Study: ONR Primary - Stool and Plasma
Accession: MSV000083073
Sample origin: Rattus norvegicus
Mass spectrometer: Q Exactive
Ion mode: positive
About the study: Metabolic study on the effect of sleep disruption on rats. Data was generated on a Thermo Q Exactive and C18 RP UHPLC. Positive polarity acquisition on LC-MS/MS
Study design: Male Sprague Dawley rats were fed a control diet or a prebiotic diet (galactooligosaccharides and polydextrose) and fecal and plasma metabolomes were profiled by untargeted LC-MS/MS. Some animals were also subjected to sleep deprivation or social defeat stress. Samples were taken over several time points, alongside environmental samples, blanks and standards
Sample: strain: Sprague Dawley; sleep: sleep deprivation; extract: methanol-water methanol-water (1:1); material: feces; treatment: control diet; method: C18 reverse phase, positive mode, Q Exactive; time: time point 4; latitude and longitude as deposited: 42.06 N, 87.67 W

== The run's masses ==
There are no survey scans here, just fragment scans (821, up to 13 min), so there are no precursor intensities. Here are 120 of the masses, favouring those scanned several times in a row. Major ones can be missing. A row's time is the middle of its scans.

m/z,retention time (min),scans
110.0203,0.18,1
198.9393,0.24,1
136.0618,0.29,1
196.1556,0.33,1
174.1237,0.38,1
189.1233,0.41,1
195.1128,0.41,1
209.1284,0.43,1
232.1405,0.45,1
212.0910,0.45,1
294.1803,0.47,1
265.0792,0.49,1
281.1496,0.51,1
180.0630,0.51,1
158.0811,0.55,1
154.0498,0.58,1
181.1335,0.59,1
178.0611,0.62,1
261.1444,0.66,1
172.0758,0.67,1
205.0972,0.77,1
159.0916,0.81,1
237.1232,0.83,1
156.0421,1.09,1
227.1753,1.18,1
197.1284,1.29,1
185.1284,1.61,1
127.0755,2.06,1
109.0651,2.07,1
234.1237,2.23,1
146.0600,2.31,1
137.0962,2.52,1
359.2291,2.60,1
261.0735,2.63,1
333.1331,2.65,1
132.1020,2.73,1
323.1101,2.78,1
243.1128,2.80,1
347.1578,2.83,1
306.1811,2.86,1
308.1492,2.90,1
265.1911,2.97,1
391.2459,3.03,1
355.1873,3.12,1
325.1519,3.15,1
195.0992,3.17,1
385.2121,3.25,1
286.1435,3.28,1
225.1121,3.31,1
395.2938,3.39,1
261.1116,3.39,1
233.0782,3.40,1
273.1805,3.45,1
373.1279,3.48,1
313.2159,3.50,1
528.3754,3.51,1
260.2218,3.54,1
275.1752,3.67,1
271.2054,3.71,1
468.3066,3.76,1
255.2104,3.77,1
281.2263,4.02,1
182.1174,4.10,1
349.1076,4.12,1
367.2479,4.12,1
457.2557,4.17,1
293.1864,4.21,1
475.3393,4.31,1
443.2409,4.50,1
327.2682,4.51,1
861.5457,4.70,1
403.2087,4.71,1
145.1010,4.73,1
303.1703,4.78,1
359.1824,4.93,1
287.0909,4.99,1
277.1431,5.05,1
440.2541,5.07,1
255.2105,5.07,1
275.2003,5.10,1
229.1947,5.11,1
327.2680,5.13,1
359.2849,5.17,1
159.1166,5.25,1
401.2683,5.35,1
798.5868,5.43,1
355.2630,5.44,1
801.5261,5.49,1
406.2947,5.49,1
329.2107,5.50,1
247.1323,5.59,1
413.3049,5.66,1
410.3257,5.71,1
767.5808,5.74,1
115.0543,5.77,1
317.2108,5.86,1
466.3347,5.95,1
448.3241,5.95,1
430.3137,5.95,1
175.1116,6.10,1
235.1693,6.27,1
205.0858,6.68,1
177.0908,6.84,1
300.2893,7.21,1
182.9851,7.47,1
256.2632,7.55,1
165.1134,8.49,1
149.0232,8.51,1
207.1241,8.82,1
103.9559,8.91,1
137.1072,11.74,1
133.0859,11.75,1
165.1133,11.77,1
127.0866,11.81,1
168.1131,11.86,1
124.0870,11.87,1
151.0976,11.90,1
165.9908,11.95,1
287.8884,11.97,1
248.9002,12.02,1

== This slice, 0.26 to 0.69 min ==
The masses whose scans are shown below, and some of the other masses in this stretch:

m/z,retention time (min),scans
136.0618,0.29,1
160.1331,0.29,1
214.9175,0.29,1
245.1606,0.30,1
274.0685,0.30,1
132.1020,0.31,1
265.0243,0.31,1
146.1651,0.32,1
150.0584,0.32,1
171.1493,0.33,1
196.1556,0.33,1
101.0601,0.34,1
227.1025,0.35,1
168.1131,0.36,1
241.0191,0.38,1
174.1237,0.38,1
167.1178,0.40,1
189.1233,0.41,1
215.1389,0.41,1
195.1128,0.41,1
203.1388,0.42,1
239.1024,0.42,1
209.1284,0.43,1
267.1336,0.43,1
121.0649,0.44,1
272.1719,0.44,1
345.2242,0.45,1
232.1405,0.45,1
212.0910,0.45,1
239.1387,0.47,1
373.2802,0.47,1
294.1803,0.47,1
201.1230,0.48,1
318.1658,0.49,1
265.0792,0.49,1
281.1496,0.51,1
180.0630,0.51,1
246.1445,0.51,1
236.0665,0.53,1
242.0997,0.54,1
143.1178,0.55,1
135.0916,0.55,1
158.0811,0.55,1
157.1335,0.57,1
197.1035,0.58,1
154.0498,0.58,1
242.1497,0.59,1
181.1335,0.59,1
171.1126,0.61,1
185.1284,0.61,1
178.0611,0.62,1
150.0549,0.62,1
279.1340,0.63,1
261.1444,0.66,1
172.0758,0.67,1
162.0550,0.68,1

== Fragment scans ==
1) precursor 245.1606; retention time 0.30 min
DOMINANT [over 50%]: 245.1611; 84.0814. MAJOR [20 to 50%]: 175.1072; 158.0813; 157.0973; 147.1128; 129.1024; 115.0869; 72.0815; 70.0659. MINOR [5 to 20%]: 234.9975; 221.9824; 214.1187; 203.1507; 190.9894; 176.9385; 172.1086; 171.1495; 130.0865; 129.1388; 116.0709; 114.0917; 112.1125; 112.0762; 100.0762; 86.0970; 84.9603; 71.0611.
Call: Composition C10H21N4O3+; not identified further. Another ion of the same compound would help confirm this.
Fragment ions: 70.0659 C4H8N+ loss of C6H13N3O3; 71.0611 C3H7N2+ loss of C7H14N2O3; 72.0815 C4H10N+ loss of C6H11N3O3; 84.0814 C5H10N+ loss of C5H11N3O3; 86.0970 C5H12N+ loss of C5H9N3O3; 100.0762 C5H10NO+ loss of C5H11N3O2; 112.0762 C6H10NO+ loss of C4H11N3O2; 112.1125 C7H14N+ loss of C3H7N3O3; 114.0917 C6H12NO+ loss of C4H9N3O2; 115.0869 C5H11N2O+ loss of C5H10N2O2; 116.0709 C5H10NO2+ loss of C5H11N3O; 129.1024 C6H13N2O+ loss of C4H8N2O2; 129.1388 C7H17N2+ loss of C3H4N2O3; 130.0865 C6H12NO2+ loss of C4H9N3O; 147.1128 C6H15N2O2+ loss of C4H6N2O; 157.0973 C7H13N2O2+ loss of C3H8N2O; 158.0813 C7H12NO3+ loss of C3H9N3; 171.1495 C9H19N2O+ loss of CH2N2O2; 172.1086 C7H14N3O2+ loss of C3H7NO; 175.1072 C7H15N2O3+ loss of C3H6N2; 203.1507 C8H19N4O2+ loss of C2H2O; 214.1187 C9H16N3O3+ loss of CH5N; 245.1611 C10H21N4O3+ (precursor)

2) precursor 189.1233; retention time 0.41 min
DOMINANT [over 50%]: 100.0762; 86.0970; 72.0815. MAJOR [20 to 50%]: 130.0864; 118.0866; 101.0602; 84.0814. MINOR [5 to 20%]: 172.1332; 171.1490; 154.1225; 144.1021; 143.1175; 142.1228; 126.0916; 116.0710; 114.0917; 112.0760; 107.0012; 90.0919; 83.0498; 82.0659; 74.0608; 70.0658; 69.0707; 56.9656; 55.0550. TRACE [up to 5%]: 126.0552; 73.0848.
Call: Composition C8H17N2O3+; not identified further. May be an in-source fragment.
Fragment ions: 55.0550 C4H7+ loss of C4H10N2O3; 69.0707 C5H9+ loss of C3H8N2O3; 70.0658 C4H8N+ loss of C4H9NO3; 72.0815 C4H10N+ loss of C4H7NO3; 74.0608 C3H8NO+ loss of C5H9NO2; 82.0659 C5H8N+ loss of C3H9NO3; 83.0498 C5H7O+ loss of C3H10N2O2; 84.0814 C5H10N+ loss of C3H7NO3; 86.0970 C5H12N+ loss of C3H5NO3; 90.0919 C4H12NO+ loss of C4H5NO2; 100.0762 C5H10NO+ loss of C3H7NO2; 101.0602 C5H9O2+ loss of C3H8N2O; 112.0760 C6H10NO+ loss of C2H7NO2; 114.0917 C6H12NO+ loss of C2H5NO2; 116.0710 C5H10NO2+ loss of C3H7NO; 118.0866 C5H12NO2+ loss of C3H5NO; 126.0552 C6H8NO2+; 126.0916 C7H12NO+ loss of CH5NO2; 130.0864 C6H12NO2+ loss of C2H5NO; 143.1175 C7H15N2O+ loss of CH2O2; 144.1021 C7H14NO2+ loss of CH3NO

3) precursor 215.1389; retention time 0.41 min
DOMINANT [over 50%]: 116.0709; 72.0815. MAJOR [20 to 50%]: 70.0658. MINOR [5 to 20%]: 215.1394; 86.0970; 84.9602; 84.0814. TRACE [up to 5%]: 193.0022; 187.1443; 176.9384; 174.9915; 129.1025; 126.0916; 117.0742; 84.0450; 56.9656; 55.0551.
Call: Neutral formula C10H18N2O3 ([M+H]+); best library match Valylproline, SMILES C(N)(C(=O)N1CCCC1C(=O)O)C(C)C. Stereochemistry is not determined.
Fragment ions: 55.0551 C4H7+ loss of C6H12N2O3; 70.0658 C4H8N+ pyrrolinium (proline/pyrrolidine immonium); 72.0815 C4H10N+ valine immonium; 84.0450 C4H6NO+ loss of C6H13NO2; 84.0814 C5H10N+ loss of C5H9NO3; 86.0970 C5H12N+ loss of C5H7NO3; 116.0709 C5H10NO2+ loss of C5H9NO; 129.1025 C6H13N2O+ loss of C4H6O2; 215.1394 C10H19N2O3+ (precursor)

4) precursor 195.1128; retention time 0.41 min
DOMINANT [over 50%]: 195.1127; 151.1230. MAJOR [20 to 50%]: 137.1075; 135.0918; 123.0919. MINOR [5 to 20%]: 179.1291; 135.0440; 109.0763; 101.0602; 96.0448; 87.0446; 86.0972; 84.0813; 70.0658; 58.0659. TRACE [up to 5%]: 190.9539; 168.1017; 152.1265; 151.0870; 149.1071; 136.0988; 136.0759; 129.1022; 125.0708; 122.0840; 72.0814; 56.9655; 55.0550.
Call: Composition C10H15N2O2+; not identified further.
Fragment ions: 55.0550 C4H7+ loss of C6H8N2O2; 58.0659 C3H8N+ loss of C7H7NO2; 70.0658 C4H8N+ loss of C6H7NO2; 84.0813 C5H10N+ loss of C5H5NO2; 86.0972 C5H12N+ loss of C5H3NO2; 87.0446 C4H7O2+ loss of C6H8N2; 96.0448 C5H6NO+ loss of C5H9NO; 101.0602 C5H9O2+ loss of C5H6N2; 109.0763 C6H9N2+ loss of C4H6O2; 123.0919 C7H11N2+ loss of C3H4O2; 125.0708 C6H9N2O+ loss of C4H6O; 129.1022 C6H13N2O+ loss of C4H2O; 135.0440 C8H7O2+ loss of C2H8N2; 135.0918 C8H11N2+ loss of C2H4O2; 136.0759 C8H10NO+ loss of C2H5NO; 137.1075 C8H13N2+ loss of C2H2O2; 149.1071 C9H13N2+ loss of CH2O2; 151.1230 C9H15N2+ loss of CO2; 168.1017 C9H14NO2+ loss of HCN; 195.1127 C10H15N2O2+ (precursor)

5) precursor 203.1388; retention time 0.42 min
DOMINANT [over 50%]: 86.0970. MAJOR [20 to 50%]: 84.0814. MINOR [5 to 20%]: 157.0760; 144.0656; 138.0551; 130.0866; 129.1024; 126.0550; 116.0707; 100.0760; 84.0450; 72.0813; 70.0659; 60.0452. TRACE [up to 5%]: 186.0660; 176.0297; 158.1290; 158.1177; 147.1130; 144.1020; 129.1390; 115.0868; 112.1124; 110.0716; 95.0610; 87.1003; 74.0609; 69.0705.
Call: Composition C9H19N2O3+; not identified further.
Fragment ions: 60.0452 C2H6NO+ loss of C7H13NO2; 70.0659 C4H8N+ loss of C5H11NO3; 72.0813 C4H10N+ loss of C5H9NO3; 84.0450 C4H6NO+ loss of C5H13NO2; 84.0814 C5H10N+ loss of C4H9NO3; 86.0970 C5H12N+ loss of C4H7NO3; 100.0760 C5H10NO+ loss of C4H9NO2; 116.0707 C5H10NO2+ loss of C4H9NO; 126.0550 C6H8NO2+; 129.1024 C6H13N2O+ loss of C3H6O2; 130.0866 C6H12NO2+ loss of C3H7NO; 144.0656 C6H10NO3+ loss of C3H9N; 147.1130 C6H15N2O2+ loss of C3H4O

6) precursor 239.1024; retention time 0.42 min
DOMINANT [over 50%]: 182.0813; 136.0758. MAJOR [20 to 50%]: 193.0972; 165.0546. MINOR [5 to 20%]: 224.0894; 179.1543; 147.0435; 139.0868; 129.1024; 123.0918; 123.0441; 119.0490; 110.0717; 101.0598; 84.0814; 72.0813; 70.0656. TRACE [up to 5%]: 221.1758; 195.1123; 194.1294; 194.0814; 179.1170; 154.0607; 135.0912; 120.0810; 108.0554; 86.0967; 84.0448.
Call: Level 3: C11H14N2O4 | [M+H]+ | Gly-Tyr or isomer | NCC(=O)NC(Cc1ccc(O)cc1)C(=O)O.
Fragment ions: 70.0656 C4H8N+ loss of C7H7NO4; 72.0813 C4H10N+ loss of C7H5NO4; 84.0814 C5H10N+ loss of C6H5NO4; 86.0967 C5H12N+ loss of C6H3NO4; 119.0490 C8H7O+ loss of C3H8N2O3; 120.0810 C8H10N+ loss of C3H5NO4; 123.0441 C7H7O2+ loss of C4H8N2O2; 136.0758 C8H10NO+ loss of C3H5NO3; 147.0435 C9H7O2+ loss of C2H8N2O2; 165.0546 C9H9O3+ loss of C2H6N2O; 182.0813 C9H12NO3+ loss of C2H3NO; 193.0972 C10H13N2O2+ loss of CH2O2; 194.0814 C10H12NO3+ loss of CH3NO

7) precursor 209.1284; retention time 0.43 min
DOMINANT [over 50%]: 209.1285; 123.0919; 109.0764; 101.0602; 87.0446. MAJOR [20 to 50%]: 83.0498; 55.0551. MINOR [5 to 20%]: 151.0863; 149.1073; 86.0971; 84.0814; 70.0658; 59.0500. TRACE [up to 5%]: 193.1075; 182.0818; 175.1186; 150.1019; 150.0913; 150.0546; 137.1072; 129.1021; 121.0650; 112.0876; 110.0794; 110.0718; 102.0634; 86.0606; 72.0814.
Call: Composition C11H17N2O2+; not identified further.
Fragment ions: 55.0551 C4H7+ loss of C7H10N2O2; 59.0500 C3H7O+ loss of C8H10N2O; 70.0658 C4H8N+ loss of C7H9NO2; 83.0498 C5H7O+ loss of C6H10N2O; 84.0814 C5H10N+ loss of C6H7NO2; 86.0971 C5H12N+ loss of C6H5NO2; 87.0446 C4H7O2+ loss of C7H10N2; 101.0602 C5H9O2+ loss of C6H8N2; 109.0764 C6H9N2+ loss of C5H8O2; 123.0919 C7H11N2+ loss of C4H6O2; 137.1072 C8H13N2+ loss of C3H4O2; 149.1073 C9H13N2+ loss of C2H4O2; 151.0863 C8H11N2O+ loss of C3H6O; 209.1285 C11H17N2O2+ (precursor)

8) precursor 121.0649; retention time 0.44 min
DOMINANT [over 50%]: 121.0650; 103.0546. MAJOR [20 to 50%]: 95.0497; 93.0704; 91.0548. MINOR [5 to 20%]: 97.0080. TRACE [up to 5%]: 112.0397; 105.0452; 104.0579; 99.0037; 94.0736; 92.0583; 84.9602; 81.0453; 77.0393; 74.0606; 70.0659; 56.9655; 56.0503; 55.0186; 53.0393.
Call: Composition C8H9O+; not identified further. May be an in-source fragment.
Fragment ions: 53.0393 C4H5+ loss of C4H4O; 91.0548 C7H7+ loss of CH2O; 93.0704 C7H9+ loss of CO; 95.0497 C6H7O+ loss of C2H2; 103.0546 C8H7+ loss of H2O; 121.0650 C8H9O+ (precursor)

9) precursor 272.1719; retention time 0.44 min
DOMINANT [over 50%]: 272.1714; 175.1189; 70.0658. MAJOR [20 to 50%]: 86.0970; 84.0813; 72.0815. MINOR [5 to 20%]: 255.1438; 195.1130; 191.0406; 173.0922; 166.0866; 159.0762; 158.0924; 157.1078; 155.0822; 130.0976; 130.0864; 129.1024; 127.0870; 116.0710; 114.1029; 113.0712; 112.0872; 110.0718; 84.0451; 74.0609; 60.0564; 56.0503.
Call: Ion C11H22N5O3+, likely [M+H]+ of C11H21N5O3; structure open.
Chance of each structure for C11H21N5O3 [M+H]+: NC(N)=NCCCC(N)C(=O)N1CCCC1C(=O)O, p=0.08; Prolylarginine, N=C(N)NCCCC(NC(=O)C1CCCN1)C(=O)O, p=0.04; something else, p=0.88
Fragment ions: 56.0503 C3H6N+; 70.0658 C4H8N+; 72.0815 C4H10N+; 74.0609 C3H8NO+ loss of C8H14N4O2; 84.0451 C4H6NO+ loss of C7H16N4O2; 84.0813 C5H10N+ loss of C6H12N4O3; 86.0970 C5H12N+ loss of C6H10N4O3; 110.0718 C5H8N3+ loss of C6H14N2O3; 112.0872 C5H10N3+ loss of C6H12N2O3; 113.0712 C5H9N2O+ loss of C6H13N3O2; 114.1029 C5H12N3+ loss of C6H10N2O3; 116.0710 C5H10NO2+ loss of C6H12N4O; 127.0870 C6H11N2O+ loss of C5H11N3O2; 129.1024 C6H13N2O+ loss of C5H9N3O2; 130.0864 C6H12NO2+ loss of C5H10N4O; 130.0976 C5H12N3O+ loss of C6H10N2O2; 155.0822 C7H11N2O2+ loss of C4H11N3O; 157.1078 C6H13N4O+ loss of C5H9NO2; 158.0924 C6H12N3O2+ loss of C5H10N2O; 159.0762 C6H11N2O3+ loss of C5H11N3; 166.0866 C9H12NO2+ loss of C2H10N4O; 173.0922 C7H13N2O3+ loss of C4H9N3; 175.1189 C6H15N4O2+ loss of C5H7NO; 195.1130 C10H15N2O2+ loss of CH7N3O; 272.1714 C11H22N5O3+ (precursor)

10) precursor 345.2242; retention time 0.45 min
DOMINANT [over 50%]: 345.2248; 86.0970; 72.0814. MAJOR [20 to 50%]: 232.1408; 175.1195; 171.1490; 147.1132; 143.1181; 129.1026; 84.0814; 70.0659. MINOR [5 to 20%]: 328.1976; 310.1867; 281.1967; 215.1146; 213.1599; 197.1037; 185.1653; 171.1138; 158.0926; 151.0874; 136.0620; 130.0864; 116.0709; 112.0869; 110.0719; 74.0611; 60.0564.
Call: Ion C14H29N6O4+, likely [M+H]+ of C14H28N6O4; structure open.
Fragment ions: 70.0659 C4H8N+; 72.0814 C4H10N+; 74.0611 C3H8NO+; 84.0814 C5H10N+; 86.0970 C5H12N+; 110.0719 C5H8N3+; 112.0869 C5H10N3+; 116.0709 C5H10NO2+; 129.1026 C6H13N2O+; 130.0864 C6H12NO2+; 136.0620 C5H6N5+; 143.1181 C7H15N2O+; 147.1132 C6H15N2O2+ loss of C8H14N4O2; 151.0874 C8H11N2O+ loss of C6H18N4O3; 158.0926 C6H12N3O2+ loss of C8H17N3O2; 171.1138 C8H15N2O2+ loss of C6H14N4O2; 171.1490 C9H19N2O+ loss of C5H10N4O3; 175.1195 C6H15N4O2+ loss of C8H14N2O2; 185.1653 C10H21N2O+ loss of C4H8N4O3; 197.1037 C8H13N4O2+ loss of C6H16N2O2; 213.1599 C11H21N2O2+ loss of C3H8N4O2; 215.1146 C8H15N4O3+ loss of C6H14N2O; 232.1408 C8H18N5O3+ loss of C6H11NO; 328.1976 C14H26N5O4+ loss of NH3; 345.2248 C14H29N6O4+ (precursor)

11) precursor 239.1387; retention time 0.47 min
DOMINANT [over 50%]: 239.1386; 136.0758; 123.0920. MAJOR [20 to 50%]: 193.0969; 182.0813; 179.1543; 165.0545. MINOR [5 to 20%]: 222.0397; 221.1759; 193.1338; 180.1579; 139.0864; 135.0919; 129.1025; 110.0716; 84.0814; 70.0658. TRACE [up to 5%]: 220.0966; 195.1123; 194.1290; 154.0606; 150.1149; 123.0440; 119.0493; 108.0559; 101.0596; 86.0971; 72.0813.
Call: Composition C12H19N2O3+; not identified further.
Fragment ions: 70.0658 C4H8N+ loss of C8H11NO3; 72.0813 C4H10N+ loss of C8H9NO3; 84.0814 C5H10N+ loss of C7H9NO3; 86.0971 C5H12N+ loss of C7H7NO3; 101.0596 C5H9O2+ loss of C7H10N2O; 119.0493 C8H7O+ loss of C4H12N2O2; 123.0440 C7H7O2+ loss of C5H12N2O; 123.0920 C7H11N2+ loss of C5H8O3; 129.1025 C6H13N2O+ loss of C6H6O2; 135.0919 C8H11N2+ loss of C4H8O3; 136.0758 C8H10NO+ loss of C4H9NO2; 139.0864 C7H11N2O+ loss of C5H8O2; 165.0545 C9H9O3+ loss of C3H10N2; 182.0813 C9H12NO3+ loss of C3H7N; 193.0969 C10H13N2O2+ loss of C2H6O; 193.1338 C11H17N2O+ loss of CH2O2; 195.1123 C10H15N2O2+ loss of C2H4O; 239.1386 C12H19N2O3+ (precursor)

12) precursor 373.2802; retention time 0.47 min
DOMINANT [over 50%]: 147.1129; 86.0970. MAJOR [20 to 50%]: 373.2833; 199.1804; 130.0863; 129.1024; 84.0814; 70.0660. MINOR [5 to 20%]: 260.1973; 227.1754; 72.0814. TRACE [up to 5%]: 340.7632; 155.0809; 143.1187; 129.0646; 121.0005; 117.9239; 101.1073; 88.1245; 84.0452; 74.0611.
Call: [M+H]+ of isoleucylisoleucyllysine (C18H36N4O4); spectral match. CCC(C)C(N)C(=O)NC(C(=O)NC(CCCCN)C(=O)O)C(C)CC Isomers are not excluded.
Fragment ions: 70.0660 C4H8N+; 72.0814 C4H10N+; 74.0611 C3H8NO+; 84.0452 C4H6NO+; 84.0814 C5H10N+; 86.0970 C5H12N+; 101.1073 C5H13N2+; 129.1024 C6H13N2O+; 130.0863 C6H12NO2+; 147.1129 C6H15N2O2+; 199.1804 C11H23N2O+ loss of C7H14N2O3; 227.1754 C12H23N2O2+ loss of C6H14N2O2; 260.1973 C12H26N3O3+ loss of C6H11NO; 373.2833 C18H37N4O4+ (precursor)

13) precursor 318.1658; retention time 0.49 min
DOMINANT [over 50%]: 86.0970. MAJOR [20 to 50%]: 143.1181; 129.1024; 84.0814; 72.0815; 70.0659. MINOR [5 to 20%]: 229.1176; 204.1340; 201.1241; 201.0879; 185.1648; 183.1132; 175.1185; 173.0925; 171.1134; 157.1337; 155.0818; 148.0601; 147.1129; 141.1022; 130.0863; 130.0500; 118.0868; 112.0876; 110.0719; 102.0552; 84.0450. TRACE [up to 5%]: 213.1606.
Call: Ion C13H24N3O6+, likely [M+H]+ of C13H23N3O6; structure open.
Fragment ions: 70.0659 C4H8N+; 72.0815 C4H10N+; 84.0450 C4H6NO+; 84.0814 C5H10N+; 86.0970 C5H12N+; 102.0552 C4H8NO2+; 110.0719 C5H8N3+; 112.0876 C5H10N3+; 118.0868 C5H12NO2+; 129.1024 C6H13N2O+ loss of C7H11NO5; 130.0500 C5H8NO3+ loss of C8H16N2O3; 130.0863 C6H12NO2+ loss of C7H12N2O4; 141.1022 C7H13N2O+ loss of C6H11NO5; 143.1181 C7H15N2O+ loss of C6H9NO5; 147.1129 C6H15N2O2+ loss of C7H9NO4; 148.0601 C5H10NO4+ loss of C8H14N2O2; 155.0818 C7H11N2O2+ loss of C6H13NO4; 157.1337 C8H17N2O+ loss of C5H7NO5; 171.1134 C8H15N2O2+ loss of C5H9NO4; 173.0925 C7H13N2O3+ loss of C6H11NO3; 183.1132 C9H15N2O2+ loss of C4H9NO4; 185.1648 C10H21N2O+ loss of C3H3NO5; 201.0879 C8H13N2O4+ loss of C5H11NO2; 201.1241 C9H17N2O3+ loss of C4H7NO3; 204.1340 C8H18N3O3+ loss of C5H6O3; 213.1606 C11H21N2O2+ loss of C2H3NO4

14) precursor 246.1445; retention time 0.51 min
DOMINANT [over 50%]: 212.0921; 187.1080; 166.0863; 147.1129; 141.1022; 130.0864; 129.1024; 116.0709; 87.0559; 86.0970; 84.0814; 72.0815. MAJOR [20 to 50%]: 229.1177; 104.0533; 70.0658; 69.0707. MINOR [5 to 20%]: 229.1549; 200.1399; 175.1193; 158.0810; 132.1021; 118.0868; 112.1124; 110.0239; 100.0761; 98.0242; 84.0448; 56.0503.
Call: Ion C10H20N3O4+, likely [M+H]+ of C10H19N3O4; structure open.
Fragment ions: 56.0503 C3H6N+ loss of C7H14N2O4; 69.0707 C5H9+ loss of C5H11N3O4; 70.0658 C4H8N+ loss of C6H12N2O4; 72.0815 C4H10N+ loss of C6H10N2O4; 84.0448 C4H6NO+ loss of C6H14N2O3; 84.0814 C5H10N+ loss of C5H10N2O4; 86.0970 C5H12N+ loss of C5H8N2O4; 87.0559 C3H7N2O+ loss of C7H13NO3; 98.0242 C4H4NO2+ loss of C6H16N2O2; 100.0761 C5H10NO+ loss of C5H10N2O3; 110.0239 C5H4NO2+; 112.1124 C7H14N+ loss of C3H6N2O4; 116.0709 C5H10NO2+ loss of C5H10N2O2; 118.0868 C5H12NO2+ loss of C5H8N2O2; 129.1024 C6H13N2O+ loss of C4H7NO3; 130.0864 C6H12NO2+ loss of C4H8N2O2; 132.1021 C6H14NO2+ loss of C4H6N2O2; 141.1022 C7H13N2O+ loss of C3H7NO3; 147.1129 C6H15N2O2+ loss of C4H5NO2; 158.0810 C7H12NO3+ loss of C3H8N2O; 166.0863 C9H12NO2+; 187.1080 C8H15N2O3+ loss of C2H5NO; 200.1399 C9H18N3O2+ loss of CH2O2; 229.1177 C10H17N2O4+ loss of NH3

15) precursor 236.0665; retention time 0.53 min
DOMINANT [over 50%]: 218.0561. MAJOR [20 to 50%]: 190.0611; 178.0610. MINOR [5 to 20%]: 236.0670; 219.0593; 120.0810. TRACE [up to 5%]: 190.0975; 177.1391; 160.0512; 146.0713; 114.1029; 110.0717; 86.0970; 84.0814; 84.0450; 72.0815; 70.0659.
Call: Ion C10H10N3O4+, likely [M+H]+ of C10H9N3O4; structure open.
Fragment ions: 120.0810 C8H10N+ loss of C2N2O4; 178.0610 C8H8N3O2+ loss of C2H2O2; 190.0611 C9H8N3O2+ loss of CH2O2; 218.0561 C10H8N3O3+ loss of H2O; 236.0670 C10H10N3O4+ (precursor)

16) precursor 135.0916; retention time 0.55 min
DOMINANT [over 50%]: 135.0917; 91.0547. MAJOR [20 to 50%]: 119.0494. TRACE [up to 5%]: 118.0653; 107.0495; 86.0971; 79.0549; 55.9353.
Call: Composition C8H11N2+; not identified further.
Fragment ions: 79.0549 C6H7+ loss of C2H4N2; 91.0547 C7H7+ loss of CH4N2; 118.0653 C8H8N+ loss of NH3; 135.0917 C8H11N2+ (precursor)

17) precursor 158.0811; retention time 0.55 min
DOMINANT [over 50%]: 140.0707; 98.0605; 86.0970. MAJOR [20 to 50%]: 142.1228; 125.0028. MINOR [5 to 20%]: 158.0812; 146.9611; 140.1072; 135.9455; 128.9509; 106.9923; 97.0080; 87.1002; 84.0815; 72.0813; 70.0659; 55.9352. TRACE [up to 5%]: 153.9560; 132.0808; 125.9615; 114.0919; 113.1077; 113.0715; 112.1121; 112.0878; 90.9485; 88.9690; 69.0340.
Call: Ion C7H12NO3+, likely [M+H]+ of C7H11NO3; structure open.
Chance of each structure for C7H11NO3 [M+H]+: N-acetylproline, CC(=O)N1CCCC1C(=O)O, p=0.07; 2-oxo-1-pyrrolidinepropionate, O=C(O)CCN1CCCC1=O, p=0.05; something else, p=0.88
Fragment ions: 70.0659 C4H8N+ loss of C3H4O3; 72.0813 C4H10N+ loss of C3H2O3; 84.0815 C5H10N+ loss of C2H2O3; 86.0970 C5H12N+ loss of C2O3; 98.0605 C5H8NO+ loss of C2H4O2; 140.0707 C7H10NO2+ loss of H2O; 158.0812 C7H12NO3+ (precursor)

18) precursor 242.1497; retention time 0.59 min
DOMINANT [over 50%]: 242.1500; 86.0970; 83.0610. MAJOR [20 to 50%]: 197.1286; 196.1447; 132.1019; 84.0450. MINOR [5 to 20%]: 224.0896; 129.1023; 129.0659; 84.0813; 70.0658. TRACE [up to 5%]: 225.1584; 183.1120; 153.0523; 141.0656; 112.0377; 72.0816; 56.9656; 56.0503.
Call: Composition C11H20N3O3+; not identified further. Class: Carboxylic acids and derivatives.
Fragment ions: 70.0658 C4H8N+ loss of C7H12N2O3; 83.0610 C4H7N2+ loss of C7H13NO3; 84.0450 C4H6NO+ loss of C7H14N2O2; 84.0813 C5H10N+ loss of C6H10N2O3; 86.0970 C5H12N+ loss of C6H8N2O3; 129.0659 C5H9N2O2+ loss of C6H11NO; 129.1023 C6H13N2O+ loss of C5H7NO2; 132.1019 C6H14NO2+ loss of C5H6N2O; 196.1447 C10H18N3O+ loss of CH2O2; 197.1286 C10H17N2O2+ loss of CH3NO; 242.1500 C11H20N3O3+ (precursor)

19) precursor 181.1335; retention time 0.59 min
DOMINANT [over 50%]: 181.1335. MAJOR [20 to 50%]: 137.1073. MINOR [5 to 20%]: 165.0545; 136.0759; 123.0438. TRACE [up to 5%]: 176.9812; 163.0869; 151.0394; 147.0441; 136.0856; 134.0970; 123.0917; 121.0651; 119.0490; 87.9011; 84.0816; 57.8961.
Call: Composition C10H17N2O+; not identified further.
Fragment ions: 84.0816 C5H10N+ loss of C5H7NO; 121.0651 C8H9O+ loss of C2H8N2; 123.0917 C7H11N2+ loss of C3H6O; 134.0970 C9H12N+ loss of CH5NO; 136.0759 C8H10NO+ loss of C2H7N; 137.1073 C8H13N2+ loss of C2H4O; 181.1335 C10H17N2O+ (precursor)

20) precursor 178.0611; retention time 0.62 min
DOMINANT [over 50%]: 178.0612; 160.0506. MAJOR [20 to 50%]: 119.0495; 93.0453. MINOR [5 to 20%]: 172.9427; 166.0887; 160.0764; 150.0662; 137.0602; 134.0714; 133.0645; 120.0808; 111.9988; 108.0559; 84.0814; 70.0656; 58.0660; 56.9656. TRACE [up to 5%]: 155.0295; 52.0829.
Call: Composition C8H8N3O2+; not identified further.
Fragment ions: 93.0453 C5H5N2+ loss of C3H3NO2; 108.0559 C5H6N3+ loss of C3H2O2; 134.0714 C7H8N3+ loss of CO2; 150.0662 C7H8N3O+ loss of CO; 160.0506 C8H6N3O+ loss of H2O; 178.0612 C8H8N3O2+ (precursor)

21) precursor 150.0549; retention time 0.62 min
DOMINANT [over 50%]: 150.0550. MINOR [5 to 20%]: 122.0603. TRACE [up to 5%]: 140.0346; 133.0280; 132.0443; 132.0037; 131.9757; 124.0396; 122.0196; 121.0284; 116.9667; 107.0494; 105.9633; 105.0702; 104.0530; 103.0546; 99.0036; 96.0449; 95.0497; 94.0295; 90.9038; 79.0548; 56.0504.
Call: Composition C8H8NO2+; not identified further.
Fragment ions: 79.0548 C6H7+ loss of C2HNO2; 94.0295 C5H4NO+ loss of C3H4O; 95.0497 C6H7O+ loss of C2HNO; 96.0449 C5H6NO+ loss of C3H2O; 107.0494 C7H7O+ loss of HNCO; 121.0284 C7H5O2+ loss of CH3N; 122.0603 C7H8NO+ loss of CO; 124.0396 C6H6NO2+ loss of C2H2; 132.0443 C8H6NO+ loss of H2O; 133.0280 C8H5O2+ loss of NH3; 150.0550 C8H8NO2+ (precursor)

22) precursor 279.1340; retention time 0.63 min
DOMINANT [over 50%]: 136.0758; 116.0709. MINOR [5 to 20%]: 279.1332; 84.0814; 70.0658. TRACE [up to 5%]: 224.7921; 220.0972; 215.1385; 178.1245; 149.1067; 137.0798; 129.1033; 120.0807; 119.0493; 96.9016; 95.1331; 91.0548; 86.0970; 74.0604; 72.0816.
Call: Level 2: tyrosyl-proline | C14H18N2O4 | [M+H]+ | NC(Cc1ccc(O)cc1)C(=O)N1CCCC1C(=O)O Stereochemistry is not determined.
Fragment ions: 70.0658 C4H8N+ pyrrolinium (proline/pyrrolidine immonium); 72.0816 C4H10N+; 84.0814 C5H10N+ loss of C9H9NO4; 86.0970 C5H12N+ loss of C9H7NO4; 91.0548 C7H7+ benzyl/tropylium; 116.0709 C5H10NO2+ loss of C9H9NO2; 119.0493 C8H7O+ loss of C6H12N2O3; 120.0807 C8H10N+ phenylalanine immonium; 136.0758 C8H10NO+ tyrosine immonium; 279.1332 C14H19N2O4+ (precursor)

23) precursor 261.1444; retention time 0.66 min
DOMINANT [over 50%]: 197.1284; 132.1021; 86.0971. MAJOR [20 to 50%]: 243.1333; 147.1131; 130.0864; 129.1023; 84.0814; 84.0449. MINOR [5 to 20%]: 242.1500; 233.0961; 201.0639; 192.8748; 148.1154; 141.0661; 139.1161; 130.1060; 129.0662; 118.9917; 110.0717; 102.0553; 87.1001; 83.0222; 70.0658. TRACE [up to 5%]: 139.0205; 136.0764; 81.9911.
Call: Ion C11H21N2O5+, likely [M+H]+ of C11H20N2O5; structure open.
Chance of each structure for C11H20N2O5 [M+H]+: Glu-Leu, CC(C)CC(NC(=O)C(N)CCC(=O)O)C(=O)O, p=0.19; glutamylisoleucine, CCC(C)C(NC(=O)C(N)CCC(=O)O)C(=O)O, p=0.10; something else, p=0.71
Fragment ions: 70.0658 C4H8N+ loss of C7H13NO5; 84.0449 C4H6NO+ loss of C7H15NO4; 84.0814 C5H10N+ loss of C6H11NO5; 86.0971 C5H12N+ loss of C6H9NO5; 102.0553 C4H8NO2+ loss of C7H13NO3; 129.0662 C5H9N2O2+ loss of C6H12O3; 129.1023 C6H13N2O+ loss of C5H8O4; 130.0864 C6H12NO2+ loss of C5H9NO3; 132.1021 C6H14NO2+ loss of C5H7NO3; 136.0764 C8H10NO+; 141.0661 C6H9N2O2+ loss of C5H12O3; 147.1131 C6H15N2O2+ loss of C5H6O3; 197.1284 C10H17N2O2+ loss of CH2O2 + H2O; 201.0639 C8H11NO5+•

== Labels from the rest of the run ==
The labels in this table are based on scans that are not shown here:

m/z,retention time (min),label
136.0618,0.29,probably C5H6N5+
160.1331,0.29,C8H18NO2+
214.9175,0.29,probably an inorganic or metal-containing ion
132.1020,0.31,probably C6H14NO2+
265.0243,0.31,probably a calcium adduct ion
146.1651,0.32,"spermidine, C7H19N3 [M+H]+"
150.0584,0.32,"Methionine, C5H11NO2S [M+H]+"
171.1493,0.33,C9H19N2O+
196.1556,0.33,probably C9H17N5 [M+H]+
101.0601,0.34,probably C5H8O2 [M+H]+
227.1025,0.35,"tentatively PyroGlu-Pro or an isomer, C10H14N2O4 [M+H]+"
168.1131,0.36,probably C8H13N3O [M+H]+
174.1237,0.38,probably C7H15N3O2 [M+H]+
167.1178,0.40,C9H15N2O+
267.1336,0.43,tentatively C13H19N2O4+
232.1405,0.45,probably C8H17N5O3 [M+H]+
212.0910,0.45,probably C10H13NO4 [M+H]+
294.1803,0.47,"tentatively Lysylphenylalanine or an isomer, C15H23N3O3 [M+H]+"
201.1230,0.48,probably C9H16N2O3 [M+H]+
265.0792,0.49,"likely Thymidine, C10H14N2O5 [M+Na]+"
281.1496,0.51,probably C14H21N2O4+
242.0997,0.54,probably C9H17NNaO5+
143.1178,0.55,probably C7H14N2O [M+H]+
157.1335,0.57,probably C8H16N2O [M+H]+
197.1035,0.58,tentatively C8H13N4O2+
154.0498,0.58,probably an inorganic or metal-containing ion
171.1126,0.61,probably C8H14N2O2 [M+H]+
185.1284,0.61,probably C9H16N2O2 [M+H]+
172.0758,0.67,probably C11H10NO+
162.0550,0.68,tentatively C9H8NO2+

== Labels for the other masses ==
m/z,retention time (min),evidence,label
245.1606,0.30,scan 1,probably C10H21N4O3+
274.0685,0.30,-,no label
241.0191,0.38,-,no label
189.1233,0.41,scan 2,C8H17N2O3+
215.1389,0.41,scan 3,"putatively Valylproline, C10H18N2O3 [M+H]+"
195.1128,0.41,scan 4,C10H15N2O2+
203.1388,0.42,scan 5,C9H19N2O3+
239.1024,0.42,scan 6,"tentatively Gly-Tyr or an isomer, C11H14N2O4 [M+H]+"
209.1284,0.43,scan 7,C11H17N2O2+
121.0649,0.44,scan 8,C8H9O+
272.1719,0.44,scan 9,probably C11H21N5O3 [M+H]+
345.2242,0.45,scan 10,probably C14H28N6O4 [M+H]+
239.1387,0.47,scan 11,C12H19N2O3+
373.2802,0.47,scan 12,"putatively isoleucylisoleucyllysine or an isomer, C18H36N4O4 [M+H]+"
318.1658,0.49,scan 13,probably C13H23N3O6 [M+H]+
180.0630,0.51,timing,probably [M+Na]+ of the molecule that gives 158.0811 (C7H11NO3)
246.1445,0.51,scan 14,probably C10H19N3O4 [M+H]+
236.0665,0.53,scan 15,probably C10H9N3O4 [M+H]+
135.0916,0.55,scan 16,C8H11N2+
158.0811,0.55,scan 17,probably C7H11NO3 [M+H]+
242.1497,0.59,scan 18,C11H20N3O3+
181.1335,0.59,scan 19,C10H17N2O+
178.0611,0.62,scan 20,C8H8N3O2+
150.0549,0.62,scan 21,C8H8NO2+
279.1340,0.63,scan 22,"putatively tyrosyl-proline, C14H18N2O4 [M+H]+"
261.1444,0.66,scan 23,probably C11H20N2O5 [M+H]+

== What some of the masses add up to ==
- At 0.55 min, 2 masses probably come from one molecule, C7H11NO3: 158.0811 [M+H]+ and 180.0630 [M+Na]+.